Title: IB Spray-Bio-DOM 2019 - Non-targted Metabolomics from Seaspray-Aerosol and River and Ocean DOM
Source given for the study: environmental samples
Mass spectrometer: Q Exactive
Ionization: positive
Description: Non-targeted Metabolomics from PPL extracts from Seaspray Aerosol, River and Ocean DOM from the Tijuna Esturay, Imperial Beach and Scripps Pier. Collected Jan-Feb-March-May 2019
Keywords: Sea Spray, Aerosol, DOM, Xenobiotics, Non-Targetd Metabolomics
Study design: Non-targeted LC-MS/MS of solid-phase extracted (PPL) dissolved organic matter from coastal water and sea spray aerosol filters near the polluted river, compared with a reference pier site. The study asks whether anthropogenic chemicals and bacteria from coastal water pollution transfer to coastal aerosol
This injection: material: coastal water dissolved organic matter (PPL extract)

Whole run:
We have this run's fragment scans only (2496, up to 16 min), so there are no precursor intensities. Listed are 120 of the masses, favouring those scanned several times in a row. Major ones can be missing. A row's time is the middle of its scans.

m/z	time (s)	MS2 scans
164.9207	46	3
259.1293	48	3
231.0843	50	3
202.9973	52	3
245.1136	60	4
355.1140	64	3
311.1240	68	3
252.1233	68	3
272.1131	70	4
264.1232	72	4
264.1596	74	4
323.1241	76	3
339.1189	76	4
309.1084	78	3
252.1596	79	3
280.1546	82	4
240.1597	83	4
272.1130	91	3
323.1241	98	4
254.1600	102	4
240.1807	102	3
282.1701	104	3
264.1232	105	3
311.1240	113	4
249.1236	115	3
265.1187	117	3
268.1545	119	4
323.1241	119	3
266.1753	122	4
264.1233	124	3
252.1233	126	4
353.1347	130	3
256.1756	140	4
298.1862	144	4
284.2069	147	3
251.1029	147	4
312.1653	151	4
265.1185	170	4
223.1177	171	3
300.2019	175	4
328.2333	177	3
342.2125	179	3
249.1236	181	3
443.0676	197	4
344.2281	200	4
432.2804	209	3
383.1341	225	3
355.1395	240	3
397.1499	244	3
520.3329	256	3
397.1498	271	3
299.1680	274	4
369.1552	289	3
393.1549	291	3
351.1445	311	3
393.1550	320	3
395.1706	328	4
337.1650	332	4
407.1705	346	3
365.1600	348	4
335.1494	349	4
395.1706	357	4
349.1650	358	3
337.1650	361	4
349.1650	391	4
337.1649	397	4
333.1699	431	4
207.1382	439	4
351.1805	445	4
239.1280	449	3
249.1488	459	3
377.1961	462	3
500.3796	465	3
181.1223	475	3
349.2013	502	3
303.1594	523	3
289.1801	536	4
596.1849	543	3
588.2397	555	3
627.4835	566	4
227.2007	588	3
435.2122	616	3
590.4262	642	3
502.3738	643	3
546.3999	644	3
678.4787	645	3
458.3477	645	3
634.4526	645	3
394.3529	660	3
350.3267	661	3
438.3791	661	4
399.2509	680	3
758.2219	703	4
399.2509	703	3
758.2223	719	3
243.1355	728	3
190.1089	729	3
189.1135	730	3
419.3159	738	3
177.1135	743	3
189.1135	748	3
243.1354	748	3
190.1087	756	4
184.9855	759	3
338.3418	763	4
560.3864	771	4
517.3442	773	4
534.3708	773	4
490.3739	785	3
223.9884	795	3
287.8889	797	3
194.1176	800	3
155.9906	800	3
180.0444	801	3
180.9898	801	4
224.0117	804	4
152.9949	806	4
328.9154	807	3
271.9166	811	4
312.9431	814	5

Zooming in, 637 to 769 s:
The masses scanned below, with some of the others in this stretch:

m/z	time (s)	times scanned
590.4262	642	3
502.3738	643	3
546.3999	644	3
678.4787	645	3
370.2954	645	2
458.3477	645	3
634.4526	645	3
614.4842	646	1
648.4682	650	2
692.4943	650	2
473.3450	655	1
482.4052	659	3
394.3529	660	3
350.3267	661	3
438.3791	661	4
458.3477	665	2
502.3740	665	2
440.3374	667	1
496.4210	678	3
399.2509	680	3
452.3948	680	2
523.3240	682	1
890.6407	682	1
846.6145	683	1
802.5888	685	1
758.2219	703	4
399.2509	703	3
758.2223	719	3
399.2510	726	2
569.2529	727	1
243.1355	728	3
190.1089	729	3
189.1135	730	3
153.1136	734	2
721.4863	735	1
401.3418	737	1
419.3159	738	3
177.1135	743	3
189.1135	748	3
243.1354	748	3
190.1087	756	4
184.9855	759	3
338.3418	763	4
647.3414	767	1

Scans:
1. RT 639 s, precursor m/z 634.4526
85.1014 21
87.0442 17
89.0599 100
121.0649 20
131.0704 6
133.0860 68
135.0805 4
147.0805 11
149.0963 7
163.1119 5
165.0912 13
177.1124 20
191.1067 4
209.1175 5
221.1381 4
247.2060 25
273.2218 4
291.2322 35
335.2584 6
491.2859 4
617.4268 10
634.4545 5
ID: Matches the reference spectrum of Nonoxynol-9. Formula C33H60O10, ion [M+NH4]+, structure CCCCCCCCCc1ccc(OCCOCCOCCOCCOCCOCCOCCOCCOCCO)cc1. Class: Phenol ethers.
Annotated peaks:
634.4545 precursor
617.4268 C33H61O10+ loss of NH3
491.2859 C24H43O10+ loss of C9H21N
335.2584 C21H35O3+
291.2322 C19H31O2+
273.2218 C19H29O+
247.2060 C17H27O+
221.1381 C10H21O5+
209.1175 C12H17O3+
191.1067 C12H15O2+
177.1124 C8H17O4+
165.0912 C10H13O2+
163.1119 C11H15O+
149.0963 C10H13O+
147.0805 C10H11O+
135.0805 C9H11O+
133.0860 C6H13O3+
131.0704 C6H11O3+
121.0649 C8H9O+
89.0599 C4H9O2+
87.0442 C4H7O2+
85.1014 C6H13+

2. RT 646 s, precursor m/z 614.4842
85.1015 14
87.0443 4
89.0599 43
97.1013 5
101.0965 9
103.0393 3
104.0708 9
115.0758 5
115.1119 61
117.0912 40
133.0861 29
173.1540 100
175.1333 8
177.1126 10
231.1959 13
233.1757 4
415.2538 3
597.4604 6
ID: C31H68NO10+; most likely C31H64O10 as [M+NH4]+. No structure assigned. Class: Organooxygen compounds.
Candidates for C31H64O10 [M+NH4]+, with the chance of each:
CCCCOCC(C)OCC(C)OCC(C)OCC(C)OCC(C)OCC(C)OCC(C)OCC(C)OCC(C)O: 0.43
CCCCOC(C)COC(C)COC(C)COC(C)COC(C)COC(C)COC(C)COC(C)COC(C)CO: 0.14
none of these: 0.43
Annotated peaks:
231.1959 C13H27O3+
177.1126 C8H17O4+
175.1333 C9H19O3+
173.1540 C10H21O2+
133.0861 C6H13O3+
117.0912 C6H13O2+
115.1119 C7H15O+
115.0758 C6H11O2+
101.0965 C6H13O+
97.1013 C7H13+
89.0599 C4H9O2+
85.1015 C6H13+

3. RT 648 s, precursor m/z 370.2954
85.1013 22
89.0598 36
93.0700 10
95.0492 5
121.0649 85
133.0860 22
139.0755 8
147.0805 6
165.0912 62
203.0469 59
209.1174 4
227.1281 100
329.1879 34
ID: C21H40NO4+; most likely C21H36O4 as [M+NH4]+. No structure assigned. Class: Phenol ethers.
Candidates for C21H36O4 [M+NH4]+, with the chance of each:
CCCCCCC(C)(C)c1ccc(OCCOCCOCCO)cc1: 0.29
none of these: 0.71
Annotated peaks:
227.1281 C12H19O4+ loss of C9H21N
165.0912 C10H13O2+
147.0805 C10H11O+
139.0755 C8H11O2+
121.0649 C8H9O+
95.0492 C6H7O+
93.0700 C7H9+
85.1013 C6H13+

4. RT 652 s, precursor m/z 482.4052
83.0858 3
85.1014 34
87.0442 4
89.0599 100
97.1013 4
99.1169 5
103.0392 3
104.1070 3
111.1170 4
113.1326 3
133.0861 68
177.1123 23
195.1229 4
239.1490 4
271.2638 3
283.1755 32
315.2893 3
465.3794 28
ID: C25H56NO7+; most likely C25H52O7 as [M+NH4]+. No structure assigned. Class: Organooxygen compounds.
Annotated peaks:
465.3794 C25H53O7+ loss of NH3
283.1755 C12H27O7+ loss of C13H29N
239.1490 C10H23O6+
195.1229 C8H19O5+
99.1169 C7H15+
87.0442 C4H7O2+
85.1014 C6H13+

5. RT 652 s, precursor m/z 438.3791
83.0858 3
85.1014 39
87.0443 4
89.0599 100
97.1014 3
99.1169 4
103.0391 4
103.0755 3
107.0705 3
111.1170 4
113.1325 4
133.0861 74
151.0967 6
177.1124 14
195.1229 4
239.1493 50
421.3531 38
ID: C23H52NO6+; most likely C23H48O6 as [M+NH4]+. No structure assigned. Class: Organooxygen compounds.
Annotated peaks:
421.3531 C23H49O6+ loss of NH3
239.1493 C10H23O6+ loss of C13H29N
151.0967 C6H15O4+
111.1170 C8H15+
99.1169 C7H15+
87.0443 C4H7O2+
85.1014 C6H13+

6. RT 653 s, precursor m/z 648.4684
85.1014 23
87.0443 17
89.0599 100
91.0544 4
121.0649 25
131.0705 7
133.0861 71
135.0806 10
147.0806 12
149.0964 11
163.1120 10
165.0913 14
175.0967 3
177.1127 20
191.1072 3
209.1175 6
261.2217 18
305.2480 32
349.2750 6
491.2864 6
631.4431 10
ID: Level 3: related to the [M+NH4]+ ion of Nonoxynol-9, CCCCCCCCCc1ccc(OCCOCCOCCOCCOCCOCCOCCOCCOCCO)cc1, with +CH2 (+14.0157 Da). Formula C34H62O10, [M+NH4]+. Likely change: one more CH2 (methylated form or homolog).
Annotated peaks:
631.4431 C34H63O10+ loss of NH3
491.2864 C24H43O10+ loss of C10H23N
349.2750 C22H37O3+
305.2480 C20H33O2+
261.2217 C18H29O+
209.1175 C12H17O3+
191.1072 C12H15O2+
175.0967 C8H15O4+
165.0913 C10H13O2+
163.1120 C11H15O+
149.0964 C10H13O+
147.0806 C10H11O+
135.0806 C9H11O+
131.0705 C6H11O3+
121.0649 C8H9O+
91.0544 C7H7+
87.0443 C4H7O2+
85.1014 C6H13+

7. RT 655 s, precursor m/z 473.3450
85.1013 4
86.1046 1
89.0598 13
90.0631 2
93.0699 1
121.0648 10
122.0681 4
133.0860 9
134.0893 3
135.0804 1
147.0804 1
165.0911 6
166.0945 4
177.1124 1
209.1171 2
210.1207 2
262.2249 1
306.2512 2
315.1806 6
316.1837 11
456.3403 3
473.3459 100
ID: C24H50NaO7+; most likely C24H50O7 as [M+Na]+. No structure assigned. Class: Organooxygen compounds. Another ion of the same compound would help confirm this.
Annotated peaks:
473.3459 precursor
209.1171 C12H17O3+
165.0911 C10H13O2+
147.0804 C10H11O+
135.0804 C9H11O+
121.0648 C8H9O+
93.0699 C7H9+
85.1013 C6H13+

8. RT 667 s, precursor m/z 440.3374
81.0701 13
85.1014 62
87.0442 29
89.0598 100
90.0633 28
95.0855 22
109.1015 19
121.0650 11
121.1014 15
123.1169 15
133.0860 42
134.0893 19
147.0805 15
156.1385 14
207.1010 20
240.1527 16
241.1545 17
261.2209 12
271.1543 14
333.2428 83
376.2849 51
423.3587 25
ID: Best ion formula, uncertain: C25H46NO5+.
Annotated peaks:
376.2849 C23H38NO3+
271.1543 C14H23O5+ loss of C11H23N
261.2209 C18H29O+ loss of C7H17NO4
207.1010 C12H15O3+
156.1385 C9H18NO+
147.0805 C10H11O+
123.1169 C9H15+
121.1014 C9H13+
121.0650 C8H9O+
109.1015 C8H13+
95.0855 C7H11+
87.0442 C4H7O2+
85.1014 C6H13+
81.0701 C6H9+

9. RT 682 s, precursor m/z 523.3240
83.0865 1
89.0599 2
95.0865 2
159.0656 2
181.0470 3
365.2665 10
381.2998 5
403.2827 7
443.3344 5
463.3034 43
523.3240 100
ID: C27H48NaO8+; most likely C27H48O8 as [M+Na]+. No structure assigned.
Annotated peaks:
523.3240 precursor
463.3034 C25H44NaO6+ loss of C2H4O2
403.2827 C23H40NaO4+ loss of C4H8O4
381.2998 C23H41O4+ loss of C4H7NaO4
365.2665 C20H38NaO4+ loss of C7H10O4
181.0470 C7H10NaO4+
159.0656 C7H11O4+
95.0865 C7H11+

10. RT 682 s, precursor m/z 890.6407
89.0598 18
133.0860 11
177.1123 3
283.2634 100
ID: Likely CCCCCCCCCCCCCCCC(=O)OCCOCCOCCOCCOCCOCCOCCOCCOCCOCCOCCOCCOCCOCCO or a close isomer (C44H88O16, [M+NH4]+).
Annotated peaks:
283.2634 C18H35O2+
133.0860 C6H13O3+
89.0598 C4H9O2+

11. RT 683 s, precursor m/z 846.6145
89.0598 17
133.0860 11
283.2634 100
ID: Likely CCCCCCCCCCCCCCCC(=O)OCCOCCOCCOCCOCCOCCOCCOCCOCCOCCOCCOCCOCCO or a close isomer (C42H84O15, [M+NH4]+). Class: Fatty Acyls.
Annotated peaks:
283.2634 C18H35O2+
133.0860 C6H13O3+
89.0598 C4H9O2+

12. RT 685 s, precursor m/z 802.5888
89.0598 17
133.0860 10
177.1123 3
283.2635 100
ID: Likely CCCCCCCCCCCCCCCC(=O)OCCOCCOCCOCCOCCOCCOCCOCCOCCOCCOCCOCCO or a close isomer (C40H80O14, [M+NH4]+). Class: Fatty Acyls.
Annotated peaks:
283.2635 C18H35O2+
133.0860 C6H13O3+
89.0598 C4H9O2+

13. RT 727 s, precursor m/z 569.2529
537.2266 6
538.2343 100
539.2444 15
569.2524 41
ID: Formula candidates: C35H37O7+, score 0.34. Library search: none.

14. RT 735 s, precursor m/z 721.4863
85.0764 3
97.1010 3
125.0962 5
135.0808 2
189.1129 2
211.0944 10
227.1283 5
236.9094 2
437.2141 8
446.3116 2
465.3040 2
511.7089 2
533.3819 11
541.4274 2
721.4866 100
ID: Best ion formula, uncertain: C39H70NaO10+.
Annotated peaks:
721.4866 precursor
533.3819 C30H54NaO6+ loss of C9H16O4
437.2141 C21H34NaO8+
227.1283 C12H19O4+
211.0944 C9H16NaO4+
189.1129 C9H17O4+
135.0808 C9H11O+
125.0962 C8H13O+
97.1010 C7H13+

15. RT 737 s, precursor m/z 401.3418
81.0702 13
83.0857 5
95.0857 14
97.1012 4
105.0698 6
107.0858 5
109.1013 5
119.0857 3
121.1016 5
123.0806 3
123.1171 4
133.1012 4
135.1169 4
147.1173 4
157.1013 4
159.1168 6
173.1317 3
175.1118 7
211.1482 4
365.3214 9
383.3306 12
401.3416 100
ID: Likely 7-Oxocholesterol, CC(C)CCCC(C)C1CCC2C3C(=O)C=C4CC(O)CCC4(C)C3CCC12C or a close isomer (C27H44O2, [M+H]+). Class: Steroids and steroid derivatives.
Candidates for C27H44O2 [M+H]+, with the chance of each:
7-Oxocholesterol, CC(C)CCCC(C)C1CCC2C3C(=O)C=C4CC(O)CCC4(C)C3CCC12C: 0.44
CC(C)CCCC(C)C1CCC2C3C(=O)C4OC45CCCCC5(C)C3CCC12C: 0.06
7-Dehydrocholesterol 5,6-oxide, CC(C)CCCC(C)C1CCC2C3=CC4OC45CC(O)CCC5(C)C3CCC21C: 0.04
none of these: 0.46
Annotated peaks:
401.3416 precursor
383.3306 C27H43O+ loss of H2O
365.3214 C27H41+ loss of 2 H2O
211.1482 C16H19+
175.1118 C12H15O+
173.1317 C13H17+
159.1168 C12H15+
157.1013 C12H13+
147.1173 C11H15+
135.1169 C10H15+
133.1012 C10H13+
123.1171 C9H15+
123.0806 C8H11O+
121.1016 C9H13+
119.0857 C9H11+
109.1013 C8H13+
107.0858 C8H11+
105.0698 C8H9+
97.1012 C7H13+
95.0857 C7H11+
83.0857 C6H11+
81.0702 C6H9+

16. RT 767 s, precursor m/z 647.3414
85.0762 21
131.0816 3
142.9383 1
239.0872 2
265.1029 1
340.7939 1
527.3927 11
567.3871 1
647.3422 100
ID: Fragments with one fitting formula: 131.0816 C5H11N2O2+, 85.0762 C4H9N2+. No formula scored well. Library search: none.

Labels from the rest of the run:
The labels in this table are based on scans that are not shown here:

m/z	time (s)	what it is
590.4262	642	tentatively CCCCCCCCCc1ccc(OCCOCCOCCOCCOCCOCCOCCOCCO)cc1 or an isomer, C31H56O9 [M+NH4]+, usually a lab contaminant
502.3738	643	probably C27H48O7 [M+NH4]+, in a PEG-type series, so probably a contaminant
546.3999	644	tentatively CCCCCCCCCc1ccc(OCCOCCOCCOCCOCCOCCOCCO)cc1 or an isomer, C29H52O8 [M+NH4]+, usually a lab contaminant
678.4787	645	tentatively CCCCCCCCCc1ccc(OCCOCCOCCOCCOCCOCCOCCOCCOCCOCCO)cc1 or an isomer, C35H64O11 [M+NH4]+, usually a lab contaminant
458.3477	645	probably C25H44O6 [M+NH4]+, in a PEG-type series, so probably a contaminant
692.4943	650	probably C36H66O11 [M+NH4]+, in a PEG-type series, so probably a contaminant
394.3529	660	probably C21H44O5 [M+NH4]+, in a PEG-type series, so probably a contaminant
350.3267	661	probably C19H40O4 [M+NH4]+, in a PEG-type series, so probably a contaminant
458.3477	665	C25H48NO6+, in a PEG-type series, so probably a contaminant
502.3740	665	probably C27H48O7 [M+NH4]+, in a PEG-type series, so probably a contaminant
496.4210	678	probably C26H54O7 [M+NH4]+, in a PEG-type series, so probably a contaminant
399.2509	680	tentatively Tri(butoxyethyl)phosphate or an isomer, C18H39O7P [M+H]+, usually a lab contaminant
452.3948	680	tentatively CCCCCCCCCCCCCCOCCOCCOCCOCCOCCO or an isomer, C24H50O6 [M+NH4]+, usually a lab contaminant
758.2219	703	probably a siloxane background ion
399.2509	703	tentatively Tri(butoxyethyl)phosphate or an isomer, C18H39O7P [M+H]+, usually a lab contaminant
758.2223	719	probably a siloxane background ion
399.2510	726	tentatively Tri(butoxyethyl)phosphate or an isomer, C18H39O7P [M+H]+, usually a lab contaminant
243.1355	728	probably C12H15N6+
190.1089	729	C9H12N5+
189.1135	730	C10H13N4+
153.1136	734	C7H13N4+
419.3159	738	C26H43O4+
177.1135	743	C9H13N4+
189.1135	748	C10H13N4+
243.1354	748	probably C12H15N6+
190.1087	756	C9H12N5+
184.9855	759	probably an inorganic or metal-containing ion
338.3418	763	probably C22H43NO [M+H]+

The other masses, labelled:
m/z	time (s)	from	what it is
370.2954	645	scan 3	probably C21H36O4 [M+NH4]+, in a PEG-type series, so probably a contaminant
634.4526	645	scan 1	putatively Nonoxynol-9, C33H60O10 [M+NH4]+, usually a lab contaminant
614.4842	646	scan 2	probably C31H64O10 [M+NH4]+, in a PEG-type series, so probably a contaminant
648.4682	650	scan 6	probably C34H62O10 [M+NH4]+, in a PEG-type series, so probably a contaminant
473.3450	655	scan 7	probably C24H50O7 [M+Na]+
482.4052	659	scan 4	probably C25H52O7 [M+NH4]+, in a PEG-type series, so probably a contaminant
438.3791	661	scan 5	probably C23H48O6 [M+NH4]+, in a PEG-type series, so probably a contaminant
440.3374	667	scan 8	tentatively C25H46NO5+
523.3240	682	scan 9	probably C27H48O8 [M+Na]+
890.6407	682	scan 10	likely CCCCCCCCCCCCCCCC(=O)OCCOCCOCCOCCOCCOCCOCCOCCOCCOCCOCCOCCOCCOCCO or an isomer, C44H88O16 [M+NH4]+, usually a lab contaminant
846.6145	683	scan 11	likely CCCCCCCCCCCCCCCC(=O)OCCOCCOCCOCCOCCOCCOCCOCCOCCOCCOCCOCCOCCO or an isomer, C42H84O15 [M+NH4]+, usually a lab contaminant
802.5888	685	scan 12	likely CCCCCCCCCCCCCCCC(=O)OCCOCCOCCOCCOCCOCCOCCOCCOCCOCCOCCOCCO or an isomer, C40H80O14 [M+NH4]+, usually a lab contaminant
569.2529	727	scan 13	unassigned
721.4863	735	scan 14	tentatively C39H70NaO10+
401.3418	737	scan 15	likely 7-Oxocholesterol or an isomer, C27H44O2 [M+H]+
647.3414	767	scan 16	unassigned